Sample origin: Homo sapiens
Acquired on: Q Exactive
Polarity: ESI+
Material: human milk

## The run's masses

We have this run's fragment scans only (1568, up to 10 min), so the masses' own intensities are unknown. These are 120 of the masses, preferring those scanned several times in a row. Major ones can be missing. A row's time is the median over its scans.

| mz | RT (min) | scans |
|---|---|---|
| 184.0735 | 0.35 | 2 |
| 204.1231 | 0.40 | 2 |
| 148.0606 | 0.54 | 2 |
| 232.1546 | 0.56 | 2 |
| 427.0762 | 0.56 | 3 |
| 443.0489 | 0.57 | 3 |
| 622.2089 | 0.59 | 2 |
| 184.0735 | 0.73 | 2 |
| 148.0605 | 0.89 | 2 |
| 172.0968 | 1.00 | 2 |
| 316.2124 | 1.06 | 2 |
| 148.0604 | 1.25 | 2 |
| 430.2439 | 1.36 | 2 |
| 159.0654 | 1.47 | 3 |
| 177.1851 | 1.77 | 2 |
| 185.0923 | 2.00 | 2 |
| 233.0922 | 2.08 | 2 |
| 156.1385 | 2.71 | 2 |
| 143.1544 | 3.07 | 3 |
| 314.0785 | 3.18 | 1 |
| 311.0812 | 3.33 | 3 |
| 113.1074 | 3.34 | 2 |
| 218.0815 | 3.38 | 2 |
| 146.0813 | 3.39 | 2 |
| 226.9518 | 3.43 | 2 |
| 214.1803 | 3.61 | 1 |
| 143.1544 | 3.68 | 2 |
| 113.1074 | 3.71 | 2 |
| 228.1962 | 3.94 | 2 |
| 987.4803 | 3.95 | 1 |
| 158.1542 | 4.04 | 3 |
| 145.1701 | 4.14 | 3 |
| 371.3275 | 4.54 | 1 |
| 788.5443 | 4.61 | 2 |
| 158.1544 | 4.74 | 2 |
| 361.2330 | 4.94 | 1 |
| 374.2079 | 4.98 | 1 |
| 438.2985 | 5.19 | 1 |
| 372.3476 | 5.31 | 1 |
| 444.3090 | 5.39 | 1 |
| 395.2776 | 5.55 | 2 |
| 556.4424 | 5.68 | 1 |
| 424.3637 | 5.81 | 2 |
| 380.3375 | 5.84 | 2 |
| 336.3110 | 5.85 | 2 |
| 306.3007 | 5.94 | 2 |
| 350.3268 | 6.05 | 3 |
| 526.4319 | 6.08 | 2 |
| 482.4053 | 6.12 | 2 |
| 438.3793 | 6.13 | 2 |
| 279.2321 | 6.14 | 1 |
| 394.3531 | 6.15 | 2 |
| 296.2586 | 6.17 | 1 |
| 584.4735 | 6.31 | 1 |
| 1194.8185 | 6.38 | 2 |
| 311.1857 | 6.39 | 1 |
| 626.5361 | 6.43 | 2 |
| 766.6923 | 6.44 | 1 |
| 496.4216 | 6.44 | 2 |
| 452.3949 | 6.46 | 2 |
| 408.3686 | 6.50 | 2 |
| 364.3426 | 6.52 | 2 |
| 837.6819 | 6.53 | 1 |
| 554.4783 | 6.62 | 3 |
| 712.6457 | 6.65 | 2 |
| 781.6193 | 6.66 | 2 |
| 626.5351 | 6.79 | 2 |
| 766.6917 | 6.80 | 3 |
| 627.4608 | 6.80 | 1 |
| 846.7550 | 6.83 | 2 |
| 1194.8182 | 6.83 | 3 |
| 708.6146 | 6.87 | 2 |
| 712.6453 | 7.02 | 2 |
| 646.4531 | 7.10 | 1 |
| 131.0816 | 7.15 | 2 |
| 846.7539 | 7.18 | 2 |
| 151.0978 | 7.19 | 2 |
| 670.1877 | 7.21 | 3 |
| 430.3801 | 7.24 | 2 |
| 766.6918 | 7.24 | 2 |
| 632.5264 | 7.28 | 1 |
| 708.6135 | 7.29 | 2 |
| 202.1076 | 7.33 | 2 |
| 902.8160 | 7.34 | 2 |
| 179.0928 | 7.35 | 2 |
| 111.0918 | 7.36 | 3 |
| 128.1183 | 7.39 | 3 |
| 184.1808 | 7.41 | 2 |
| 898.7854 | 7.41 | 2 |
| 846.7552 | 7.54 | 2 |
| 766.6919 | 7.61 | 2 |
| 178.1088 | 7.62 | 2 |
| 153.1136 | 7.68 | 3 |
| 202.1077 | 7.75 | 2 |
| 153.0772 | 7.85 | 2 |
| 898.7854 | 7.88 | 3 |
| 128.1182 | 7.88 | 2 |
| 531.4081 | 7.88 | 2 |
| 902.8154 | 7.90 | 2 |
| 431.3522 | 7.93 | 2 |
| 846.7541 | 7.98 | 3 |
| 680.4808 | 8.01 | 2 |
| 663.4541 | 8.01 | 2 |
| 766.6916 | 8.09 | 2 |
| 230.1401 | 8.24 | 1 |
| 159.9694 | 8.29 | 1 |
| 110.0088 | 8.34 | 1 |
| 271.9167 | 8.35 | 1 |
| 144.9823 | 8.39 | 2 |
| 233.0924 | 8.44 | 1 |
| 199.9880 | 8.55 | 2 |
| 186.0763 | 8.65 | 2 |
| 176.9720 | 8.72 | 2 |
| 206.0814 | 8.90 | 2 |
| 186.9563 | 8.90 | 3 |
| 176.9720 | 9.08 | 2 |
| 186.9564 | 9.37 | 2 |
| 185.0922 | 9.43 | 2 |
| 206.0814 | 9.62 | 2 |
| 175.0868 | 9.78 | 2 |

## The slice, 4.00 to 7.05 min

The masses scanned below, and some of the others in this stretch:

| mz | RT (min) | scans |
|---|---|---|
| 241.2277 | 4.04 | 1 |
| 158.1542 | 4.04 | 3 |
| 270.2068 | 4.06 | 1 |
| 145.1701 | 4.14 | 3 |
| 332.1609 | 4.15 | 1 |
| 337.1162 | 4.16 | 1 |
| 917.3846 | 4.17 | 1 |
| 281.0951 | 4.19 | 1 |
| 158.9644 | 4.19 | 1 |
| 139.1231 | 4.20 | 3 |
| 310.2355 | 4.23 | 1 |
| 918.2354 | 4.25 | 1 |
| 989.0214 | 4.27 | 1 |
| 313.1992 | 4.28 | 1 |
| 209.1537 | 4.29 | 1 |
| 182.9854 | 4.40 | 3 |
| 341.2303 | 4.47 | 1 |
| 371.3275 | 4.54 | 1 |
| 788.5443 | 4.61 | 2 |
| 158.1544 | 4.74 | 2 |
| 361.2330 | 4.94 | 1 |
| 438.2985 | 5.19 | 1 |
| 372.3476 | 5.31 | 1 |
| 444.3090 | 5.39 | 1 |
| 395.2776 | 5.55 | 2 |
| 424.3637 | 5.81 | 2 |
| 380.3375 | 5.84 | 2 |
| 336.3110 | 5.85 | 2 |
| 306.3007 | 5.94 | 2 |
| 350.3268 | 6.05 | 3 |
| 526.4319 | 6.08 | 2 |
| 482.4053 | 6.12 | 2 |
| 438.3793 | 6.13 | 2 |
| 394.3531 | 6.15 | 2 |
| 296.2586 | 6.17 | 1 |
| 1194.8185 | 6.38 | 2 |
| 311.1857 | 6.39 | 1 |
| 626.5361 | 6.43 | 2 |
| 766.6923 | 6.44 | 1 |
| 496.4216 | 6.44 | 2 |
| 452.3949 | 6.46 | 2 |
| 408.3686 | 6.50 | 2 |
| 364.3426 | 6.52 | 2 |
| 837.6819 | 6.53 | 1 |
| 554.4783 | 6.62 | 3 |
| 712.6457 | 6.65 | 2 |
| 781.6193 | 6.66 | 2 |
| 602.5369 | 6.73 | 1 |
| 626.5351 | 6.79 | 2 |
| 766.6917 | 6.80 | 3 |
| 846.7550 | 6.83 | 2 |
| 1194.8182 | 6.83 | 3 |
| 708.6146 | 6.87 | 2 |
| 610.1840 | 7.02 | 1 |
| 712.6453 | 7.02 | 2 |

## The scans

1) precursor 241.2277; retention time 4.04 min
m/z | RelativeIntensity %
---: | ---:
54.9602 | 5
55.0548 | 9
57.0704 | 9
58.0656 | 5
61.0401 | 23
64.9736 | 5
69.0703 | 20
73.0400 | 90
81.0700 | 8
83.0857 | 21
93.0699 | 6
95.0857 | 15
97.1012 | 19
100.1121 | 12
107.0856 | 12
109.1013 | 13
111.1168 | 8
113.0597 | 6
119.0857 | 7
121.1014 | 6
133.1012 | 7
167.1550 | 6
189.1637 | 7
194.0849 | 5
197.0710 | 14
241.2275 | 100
C14H29N2O+; most likely C14H28N2O as [M+H]+. No structure assigned. Confidence 0.84.
Annotated peaks: m/z 241.2275 C14H29N2O+ precursor | m/z 167.1550 C10H19N2+ (loss of C4H10O) | m/z 121.1014 C9H13+ | m/z 119.0857 C9H11+ | m/z 111.1168 C8H15+ | m/z 109.1013 C8H13+ | m/z 107.0856 C8H11+ | m/z 100.1121 C6H14N+ | m/z 97.1012 C7H13+ | m/z 95.0857 C7H11+ | m/z 93.0699 C7H9+ | m/z 83.0857 C6H11+ | m/z 81.0700 C6H9+ | m/z 73.0400 C2H5N2O+ | m/z 69.0703 C5H9+ | m/z 58.0656 C3H8N+ | m/z 57.0704 C4H9+ | m/z 55.0548 C4H7+

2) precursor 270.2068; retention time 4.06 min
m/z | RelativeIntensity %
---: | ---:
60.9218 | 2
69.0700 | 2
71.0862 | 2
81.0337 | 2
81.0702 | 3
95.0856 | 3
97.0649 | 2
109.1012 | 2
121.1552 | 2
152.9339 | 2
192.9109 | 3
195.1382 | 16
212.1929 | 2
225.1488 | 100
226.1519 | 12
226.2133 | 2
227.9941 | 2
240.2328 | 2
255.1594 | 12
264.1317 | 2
Tentative composition C15H28NO3+. Confidence 0.83.
Annotated peaks: m/z 225.1488 C13H21O3+ (loss of C2H7N) | m/z 195.1382 C12H19O2+ (loss of C3H9NO)

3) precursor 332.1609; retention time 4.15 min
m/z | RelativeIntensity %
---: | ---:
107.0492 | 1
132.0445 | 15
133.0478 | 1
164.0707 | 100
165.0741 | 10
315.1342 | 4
[M+NH4]+ of C17H18N2O4, probably COC(=O)Nc1ccc(Cc2ccc(NC(=O)OC)cc2)cc1. Confidence 0.80. Likely class: Benzene and substituted derivatives.
Annotated peaks: m/z 315.1342 C17H19N2O4+ (loss of NH3) | m/z 164.0707 C9H10NO2+ (piece *Cc1ccc(NC(=O)OC)cc1) | m/z 132.0445 C8H6NO+
Ranked candidates for C17H18N2O4 [M+NH4]+: 80% COC(=O)Nc1ccc(Cc2ccc(NC(=O)OC)cc2)cc1 | 20% none of these

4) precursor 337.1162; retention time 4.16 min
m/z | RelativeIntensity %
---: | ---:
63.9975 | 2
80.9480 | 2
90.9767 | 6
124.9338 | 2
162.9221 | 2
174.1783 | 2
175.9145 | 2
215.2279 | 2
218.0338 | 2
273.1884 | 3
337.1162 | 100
Appears at about the same time as scan 3, and together they fit one molecule, C17H18N2O4, as [M+NH4]+ there and [M+Na]+ here. So this ion is probably C17H18N2NaO4+.

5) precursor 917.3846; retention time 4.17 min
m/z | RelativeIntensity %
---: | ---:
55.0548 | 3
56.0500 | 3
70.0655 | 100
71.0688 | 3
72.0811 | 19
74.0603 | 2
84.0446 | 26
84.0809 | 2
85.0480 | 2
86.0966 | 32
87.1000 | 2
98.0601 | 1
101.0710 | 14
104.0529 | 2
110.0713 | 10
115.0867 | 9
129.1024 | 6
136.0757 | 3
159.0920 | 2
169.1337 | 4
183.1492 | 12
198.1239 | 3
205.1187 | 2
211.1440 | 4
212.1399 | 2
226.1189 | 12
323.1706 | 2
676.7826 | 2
Small ions: 129.1024 C6H13N2O+, 115.0867 C5H11N2O+, 110.0713 C5H8N3+, 101.0710 C4H9N2O+, 86.0966 C5H12N+, 84.0446 C4H6NO+, 72.0811 C4H10N+, 70.0655 C4H8N+.

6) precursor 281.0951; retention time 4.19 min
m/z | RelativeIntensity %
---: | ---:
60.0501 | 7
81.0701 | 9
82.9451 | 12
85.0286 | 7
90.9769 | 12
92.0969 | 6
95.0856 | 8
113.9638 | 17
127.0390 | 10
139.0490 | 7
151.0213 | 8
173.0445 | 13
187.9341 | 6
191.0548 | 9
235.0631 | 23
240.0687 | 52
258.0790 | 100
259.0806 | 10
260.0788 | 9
Reads as iron adduct ion (FeC12H21N2O2+). Confidence 0.65.

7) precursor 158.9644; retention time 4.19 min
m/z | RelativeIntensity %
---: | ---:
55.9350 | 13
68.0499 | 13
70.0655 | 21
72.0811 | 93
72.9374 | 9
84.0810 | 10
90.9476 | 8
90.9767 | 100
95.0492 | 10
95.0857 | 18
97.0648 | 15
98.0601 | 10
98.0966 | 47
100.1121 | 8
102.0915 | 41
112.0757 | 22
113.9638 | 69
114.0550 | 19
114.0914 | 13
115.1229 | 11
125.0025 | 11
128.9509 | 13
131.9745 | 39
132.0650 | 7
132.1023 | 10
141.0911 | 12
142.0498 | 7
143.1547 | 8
Reads as salt cluster ion. A better scan would help confirm this. Confidence 0.78.

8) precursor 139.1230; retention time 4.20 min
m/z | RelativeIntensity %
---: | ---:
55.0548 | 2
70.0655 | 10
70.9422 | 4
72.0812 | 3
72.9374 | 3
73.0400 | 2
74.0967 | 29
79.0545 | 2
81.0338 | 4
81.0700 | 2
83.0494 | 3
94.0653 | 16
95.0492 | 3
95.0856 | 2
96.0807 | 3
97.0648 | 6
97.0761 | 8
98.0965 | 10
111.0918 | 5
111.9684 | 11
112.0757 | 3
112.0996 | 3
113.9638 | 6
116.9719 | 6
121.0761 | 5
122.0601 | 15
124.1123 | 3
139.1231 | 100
Tentative composition C8H15N2+. Confidence 0.85.
Annotated peaks: m/z 139.1231 C8H15N2+ precursor | m/z 111.0918 C6H11N2+ (loss of C2H4) | m/z 98.0965 C6H12N+ (loss of C2H3N) | m/z 97.0761 C5H9N2+ (loss of C3H6) | m/z 96.0807 C6H10N+ (loss of C2H5N) | m/z 95.0856 C7H11+ (loss of CH4N2) | m/z 94.0653 C6H8N+ (loss of C2H7N) | m/z 81.0700 C6H9+ (loss of C2H6N2) | m/z 79.0545 C6H7+ (loss of C2H8N2) | m/z 74.0967 C4H12N+ (loss of C4H3N) | m/z 72.0812 C4H10N+ (loss of C4H5N) | m/z 70.0655 C4H8N+ (loss of C4H7N) | m/z 55.0548 C4H7+ (loss of C4H8N2)

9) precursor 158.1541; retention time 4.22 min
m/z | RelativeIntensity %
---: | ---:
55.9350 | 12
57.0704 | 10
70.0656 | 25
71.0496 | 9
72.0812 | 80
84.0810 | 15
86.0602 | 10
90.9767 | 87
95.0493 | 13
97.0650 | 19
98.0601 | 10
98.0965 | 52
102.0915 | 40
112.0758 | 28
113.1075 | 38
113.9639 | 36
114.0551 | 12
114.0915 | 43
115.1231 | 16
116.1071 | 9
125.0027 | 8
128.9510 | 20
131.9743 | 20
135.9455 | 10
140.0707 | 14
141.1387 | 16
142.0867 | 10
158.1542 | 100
C9H20NO+; most likely C9H19NO as [M+H]+. No structure assigned.

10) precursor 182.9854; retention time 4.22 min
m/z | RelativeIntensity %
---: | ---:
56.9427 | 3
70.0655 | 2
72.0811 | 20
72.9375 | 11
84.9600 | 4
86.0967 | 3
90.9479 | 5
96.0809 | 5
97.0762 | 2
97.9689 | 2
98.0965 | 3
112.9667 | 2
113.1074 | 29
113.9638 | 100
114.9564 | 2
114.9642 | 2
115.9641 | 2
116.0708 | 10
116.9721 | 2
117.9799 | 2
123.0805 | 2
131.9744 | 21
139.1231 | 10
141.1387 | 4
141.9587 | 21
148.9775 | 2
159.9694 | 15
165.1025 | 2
Reads as inorganic or metal-containing ion. Confidence 0.80.

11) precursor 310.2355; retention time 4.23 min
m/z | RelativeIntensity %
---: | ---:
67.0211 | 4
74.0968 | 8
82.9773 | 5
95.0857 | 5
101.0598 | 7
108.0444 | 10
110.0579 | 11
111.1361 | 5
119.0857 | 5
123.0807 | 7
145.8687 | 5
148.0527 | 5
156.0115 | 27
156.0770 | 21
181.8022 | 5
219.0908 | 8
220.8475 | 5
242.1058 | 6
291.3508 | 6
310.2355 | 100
Tentative composition C16H33NNaO3+. A better scan would help confirm this.

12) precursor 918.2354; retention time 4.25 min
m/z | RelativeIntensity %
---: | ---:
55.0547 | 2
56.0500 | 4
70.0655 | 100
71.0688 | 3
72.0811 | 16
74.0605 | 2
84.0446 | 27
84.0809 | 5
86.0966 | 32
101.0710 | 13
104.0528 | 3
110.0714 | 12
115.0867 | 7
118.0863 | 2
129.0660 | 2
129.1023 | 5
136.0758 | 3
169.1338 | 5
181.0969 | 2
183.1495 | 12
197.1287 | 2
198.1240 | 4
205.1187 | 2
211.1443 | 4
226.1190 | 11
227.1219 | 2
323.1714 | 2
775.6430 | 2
Small ions: 169.1338 C9H17N2O+, 129.1023 C6H13N2O+, 115.0867 C5H11N2O+, 110.0714 C5H8N3+, 101.0710 C4H9N2O+, 86.0966 C5H12N+, 84.0809 C5H10N+, 84.0446 C4H6NO+, 72.0811 C4H10N+, 70.0655 C4H8N+.

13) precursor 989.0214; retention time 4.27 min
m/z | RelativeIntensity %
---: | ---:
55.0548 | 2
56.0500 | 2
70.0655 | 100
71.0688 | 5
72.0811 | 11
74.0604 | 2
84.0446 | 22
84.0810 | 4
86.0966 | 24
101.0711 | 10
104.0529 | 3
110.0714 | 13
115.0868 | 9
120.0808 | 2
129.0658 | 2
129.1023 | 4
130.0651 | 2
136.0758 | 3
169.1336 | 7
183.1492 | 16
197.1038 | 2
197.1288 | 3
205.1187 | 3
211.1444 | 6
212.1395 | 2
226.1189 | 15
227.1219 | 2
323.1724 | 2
Small ions: 169.1336 C9H17N2O+, 115.0868 C5H11N2O+, 110.0714 C5H8N3+, 101.0711 C4H9N2O+, 86.0966 C5H12N+, 84.0446 C4H6NO+, 72.0811 C4H10N+, 70.0655 C4H8N+.

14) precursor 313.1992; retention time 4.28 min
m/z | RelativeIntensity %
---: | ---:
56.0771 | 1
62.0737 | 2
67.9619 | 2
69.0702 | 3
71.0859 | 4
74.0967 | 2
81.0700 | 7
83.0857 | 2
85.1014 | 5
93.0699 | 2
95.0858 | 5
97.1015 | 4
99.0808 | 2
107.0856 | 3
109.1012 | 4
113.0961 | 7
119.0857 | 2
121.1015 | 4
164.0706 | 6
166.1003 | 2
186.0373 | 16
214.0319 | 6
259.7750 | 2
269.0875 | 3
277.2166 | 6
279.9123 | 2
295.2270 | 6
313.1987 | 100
Small ions: 121.1015 C9H13+, 119.0857 C9H11+, 113.0961 C7H13O+, 109.1012 C8H13+, 107.0856 C8H11+, 99.0808 C6H11O+, 97.1015 C7H13+, 95.0858 C7H11+, 93.0699 C7H9+, 85.1014 C6H13+, 83.0857 C6H11+, 81.0700 C6H9+, 74.0967 C4H12N+, 71.0859 C5H11+, 69.0702 C5H9+.

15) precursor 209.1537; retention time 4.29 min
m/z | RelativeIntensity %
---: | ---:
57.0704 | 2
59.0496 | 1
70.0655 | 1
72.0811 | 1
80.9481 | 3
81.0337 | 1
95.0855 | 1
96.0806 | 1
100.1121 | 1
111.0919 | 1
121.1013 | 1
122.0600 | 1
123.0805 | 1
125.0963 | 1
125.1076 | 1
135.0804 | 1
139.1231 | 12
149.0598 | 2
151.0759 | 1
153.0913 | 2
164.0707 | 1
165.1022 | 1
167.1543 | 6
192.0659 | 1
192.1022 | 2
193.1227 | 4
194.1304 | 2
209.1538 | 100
Tentative composition C13H21O2+.

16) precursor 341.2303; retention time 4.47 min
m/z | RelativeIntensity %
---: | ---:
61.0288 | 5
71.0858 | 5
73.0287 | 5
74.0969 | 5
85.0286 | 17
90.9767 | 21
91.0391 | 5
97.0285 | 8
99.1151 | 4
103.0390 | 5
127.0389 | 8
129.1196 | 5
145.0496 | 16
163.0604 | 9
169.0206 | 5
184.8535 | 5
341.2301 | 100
Small ions: 163.0604 C6H11O5+, 127.0389 C6H7O3+, 103.0390 C4H7O3+, 97.0285 C5H5O2+, 91.0391 C3H7O3+, 85.0286 C4H5O2+, 74.0969 C4H12N+, 73.0287 C3H5O2+, 71.0858 C5H11+, 61.0288 C2H5O2+.

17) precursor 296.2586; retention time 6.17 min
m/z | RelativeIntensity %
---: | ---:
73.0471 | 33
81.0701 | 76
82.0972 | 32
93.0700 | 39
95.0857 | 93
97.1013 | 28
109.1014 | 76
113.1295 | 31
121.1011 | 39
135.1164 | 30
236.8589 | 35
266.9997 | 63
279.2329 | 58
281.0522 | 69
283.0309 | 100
Ion formula C18H34NO2+; adduct and structure open. Confidence 0.98.
Annotated peaks: m/z 279.2329 C18H31O2+ (loss of NH3) | m/z 135.1164 C10H15+ | m/z 121.1011 C9H13+ | m/z 109.1014 C8H13+ | m/z 97.1013 C7H13+ | m/z 95.0857 C7H11+ | m/z 93.0700 C7H9+ | m/z 81.0701 C6H9+

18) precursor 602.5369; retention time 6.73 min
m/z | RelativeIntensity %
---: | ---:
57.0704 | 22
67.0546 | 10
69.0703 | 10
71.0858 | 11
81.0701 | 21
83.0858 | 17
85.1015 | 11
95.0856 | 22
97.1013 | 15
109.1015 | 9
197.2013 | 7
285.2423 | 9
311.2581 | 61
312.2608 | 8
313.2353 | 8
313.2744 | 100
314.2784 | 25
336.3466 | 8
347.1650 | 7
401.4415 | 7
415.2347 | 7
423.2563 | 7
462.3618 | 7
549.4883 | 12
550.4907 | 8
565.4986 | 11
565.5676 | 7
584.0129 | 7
Tentative composition C35H72NO6+.
Annotated peaks: m/z 549.4883 C35H65O4+ (loss of 2 H2O + NH3) | m/z 313.2744 C19H37O3+ | m/z 311.2581 C19H35O3+ | m/z 285.2423 C17H33O3+ | m/z 109.1015 C8H13+ | m/z 97.1013 C7H13+ | m/z 95.0856 C7H11+ | m/z 85.1015 C6H13+ | m/z 83.0858 C6H11+ | m/z 81.0701 C6H9+ | m/z 71.0858 C5H11+ | m/z 69.0703 C5H9+ | m/z 67.0546 C5H7+ | m/z 57.0704 C4H9+

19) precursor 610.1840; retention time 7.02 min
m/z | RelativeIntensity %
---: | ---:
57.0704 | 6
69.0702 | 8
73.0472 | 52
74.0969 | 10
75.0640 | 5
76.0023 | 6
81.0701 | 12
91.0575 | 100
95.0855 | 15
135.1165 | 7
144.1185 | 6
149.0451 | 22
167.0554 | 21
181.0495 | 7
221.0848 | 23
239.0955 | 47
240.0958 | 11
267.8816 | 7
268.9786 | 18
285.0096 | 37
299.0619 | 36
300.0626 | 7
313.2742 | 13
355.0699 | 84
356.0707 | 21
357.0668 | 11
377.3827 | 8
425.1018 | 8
Reads as siloxane background ion. Confidence 0.95.

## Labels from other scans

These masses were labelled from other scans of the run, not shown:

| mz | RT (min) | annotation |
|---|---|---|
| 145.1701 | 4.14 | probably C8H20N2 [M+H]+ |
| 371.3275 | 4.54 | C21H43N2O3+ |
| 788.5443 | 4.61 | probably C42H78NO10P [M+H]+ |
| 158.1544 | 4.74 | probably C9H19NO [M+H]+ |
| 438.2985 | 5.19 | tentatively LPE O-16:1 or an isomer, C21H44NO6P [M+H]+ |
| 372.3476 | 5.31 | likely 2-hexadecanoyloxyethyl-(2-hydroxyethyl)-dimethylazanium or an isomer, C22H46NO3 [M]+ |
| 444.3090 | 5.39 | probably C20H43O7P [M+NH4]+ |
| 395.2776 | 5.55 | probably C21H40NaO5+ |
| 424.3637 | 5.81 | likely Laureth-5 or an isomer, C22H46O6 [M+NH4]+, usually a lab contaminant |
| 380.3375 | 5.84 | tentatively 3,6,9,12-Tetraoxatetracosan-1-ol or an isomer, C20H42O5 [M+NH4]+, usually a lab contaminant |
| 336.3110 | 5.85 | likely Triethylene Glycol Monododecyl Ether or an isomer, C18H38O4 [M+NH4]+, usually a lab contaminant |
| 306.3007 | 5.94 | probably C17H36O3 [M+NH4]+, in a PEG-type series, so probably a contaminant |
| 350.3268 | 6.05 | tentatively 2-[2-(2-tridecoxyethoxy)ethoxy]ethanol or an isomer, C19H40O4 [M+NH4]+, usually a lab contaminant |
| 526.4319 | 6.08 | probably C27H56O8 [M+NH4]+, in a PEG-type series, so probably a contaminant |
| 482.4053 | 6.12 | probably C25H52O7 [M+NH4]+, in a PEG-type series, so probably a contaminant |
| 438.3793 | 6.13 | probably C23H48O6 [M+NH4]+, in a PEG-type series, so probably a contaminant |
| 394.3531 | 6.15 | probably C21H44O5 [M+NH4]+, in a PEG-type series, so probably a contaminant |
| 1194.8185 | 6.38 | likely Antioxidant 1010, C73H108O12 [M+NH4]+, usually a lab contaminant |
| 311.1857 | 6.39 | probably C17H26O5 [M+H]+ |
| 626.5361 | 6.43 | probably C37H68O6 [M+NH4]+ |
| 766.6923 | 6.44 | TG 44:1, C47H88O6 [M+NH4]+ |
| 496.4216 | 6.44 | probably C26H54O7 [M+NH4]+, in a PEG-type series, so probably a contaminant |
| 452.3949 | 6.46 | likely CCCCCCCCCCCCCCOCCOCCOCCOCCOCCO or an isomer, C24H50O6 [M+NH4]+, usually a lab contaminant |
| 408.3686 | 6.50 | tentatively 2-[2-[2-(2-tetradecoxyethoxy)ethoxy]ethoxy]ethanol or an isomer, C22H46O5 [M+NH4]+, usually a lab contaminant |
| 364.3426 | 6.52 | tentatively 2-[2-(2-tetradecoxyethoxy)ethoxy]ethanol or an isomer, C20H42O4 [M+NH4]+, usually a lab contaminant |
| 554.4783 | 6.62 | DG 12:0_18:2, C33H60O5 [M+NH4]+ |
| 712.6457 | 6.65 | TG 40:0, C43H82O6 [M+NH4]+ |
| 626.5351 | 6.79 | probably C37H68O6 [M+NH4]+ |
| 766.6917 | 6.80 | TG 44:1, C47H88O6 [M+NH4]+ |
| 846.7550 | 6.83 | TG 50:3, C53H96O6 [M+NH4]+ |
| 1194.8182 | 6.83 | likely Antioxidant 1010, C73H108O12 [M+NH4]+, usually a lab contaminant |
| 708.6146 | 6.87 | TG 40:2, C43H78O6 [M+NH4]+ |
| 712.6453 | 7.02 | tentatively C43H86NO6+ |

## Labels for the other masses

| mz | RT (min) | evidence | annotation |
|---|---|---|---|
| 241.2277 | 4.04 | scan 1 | probably C14H28N2O [M+H]+ |
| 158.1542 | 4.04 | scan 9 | probably C9H19NO [M+H]+ |
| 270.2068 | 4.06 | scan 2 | tentatively C15H28NO3+ |
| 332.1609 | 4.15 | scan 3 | likely COC(=O)Nc1ccc(Cc2ccc(NC(=O)OC)cc2)cc1, C17H18N2O4 [M+NH4]+, usually a lab contaminant |
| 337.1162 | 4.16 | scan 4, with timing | probably [M+Na]+ of the molecule that gives 332.1609 (likely COC(=O)Nc1ccc(Cc2ccc(NC(=O)OC)cc2)cc1), usually a lab contaminant |
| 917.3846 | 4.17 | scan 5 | unassigned |
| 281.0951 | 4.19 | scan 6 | probably an iron adduct ion |
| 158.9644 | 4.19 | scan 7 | probably a salt cluster ion |
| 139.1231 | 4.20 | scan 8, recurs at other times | tentatively C8H15N2+ (perhaps background, or a peak's tail) |
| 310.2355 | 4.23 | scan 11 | tentatively C16H33NNaO3+ |
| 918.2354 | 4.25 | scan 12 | unassigned |
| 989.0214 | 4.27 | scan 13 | unassigned |
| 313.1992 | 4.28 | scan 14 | unassigned |
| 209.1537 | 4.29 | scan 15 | tentatively C13H21O2+ |
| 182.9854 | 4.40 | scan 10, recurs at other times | probably an inorganic or metal-containing ion (perhaps background, or a peak's tail) |
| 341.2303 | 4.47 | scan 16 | unassigned |
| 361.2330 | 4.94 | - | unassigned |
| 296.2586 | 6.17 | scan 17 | C18H34NO2+ |
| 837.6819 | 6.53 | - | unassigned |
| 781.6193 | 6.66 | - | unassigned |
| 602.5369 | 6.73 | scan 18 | tentatively C35H72NO6+ |
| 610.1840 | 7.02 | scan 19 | probably a siloxane background ion |

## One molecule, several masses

- At 4.15 min, 2 masses probably come from one molecule, likely COC(=O)Nc1ccc(Cc2ccc(NC(=O)OC)cc2)cc1 (C17H18N2O4), usually a lab contaminant: 332.1609 [M+NH4]+ and 337.1162 [M+Na]+.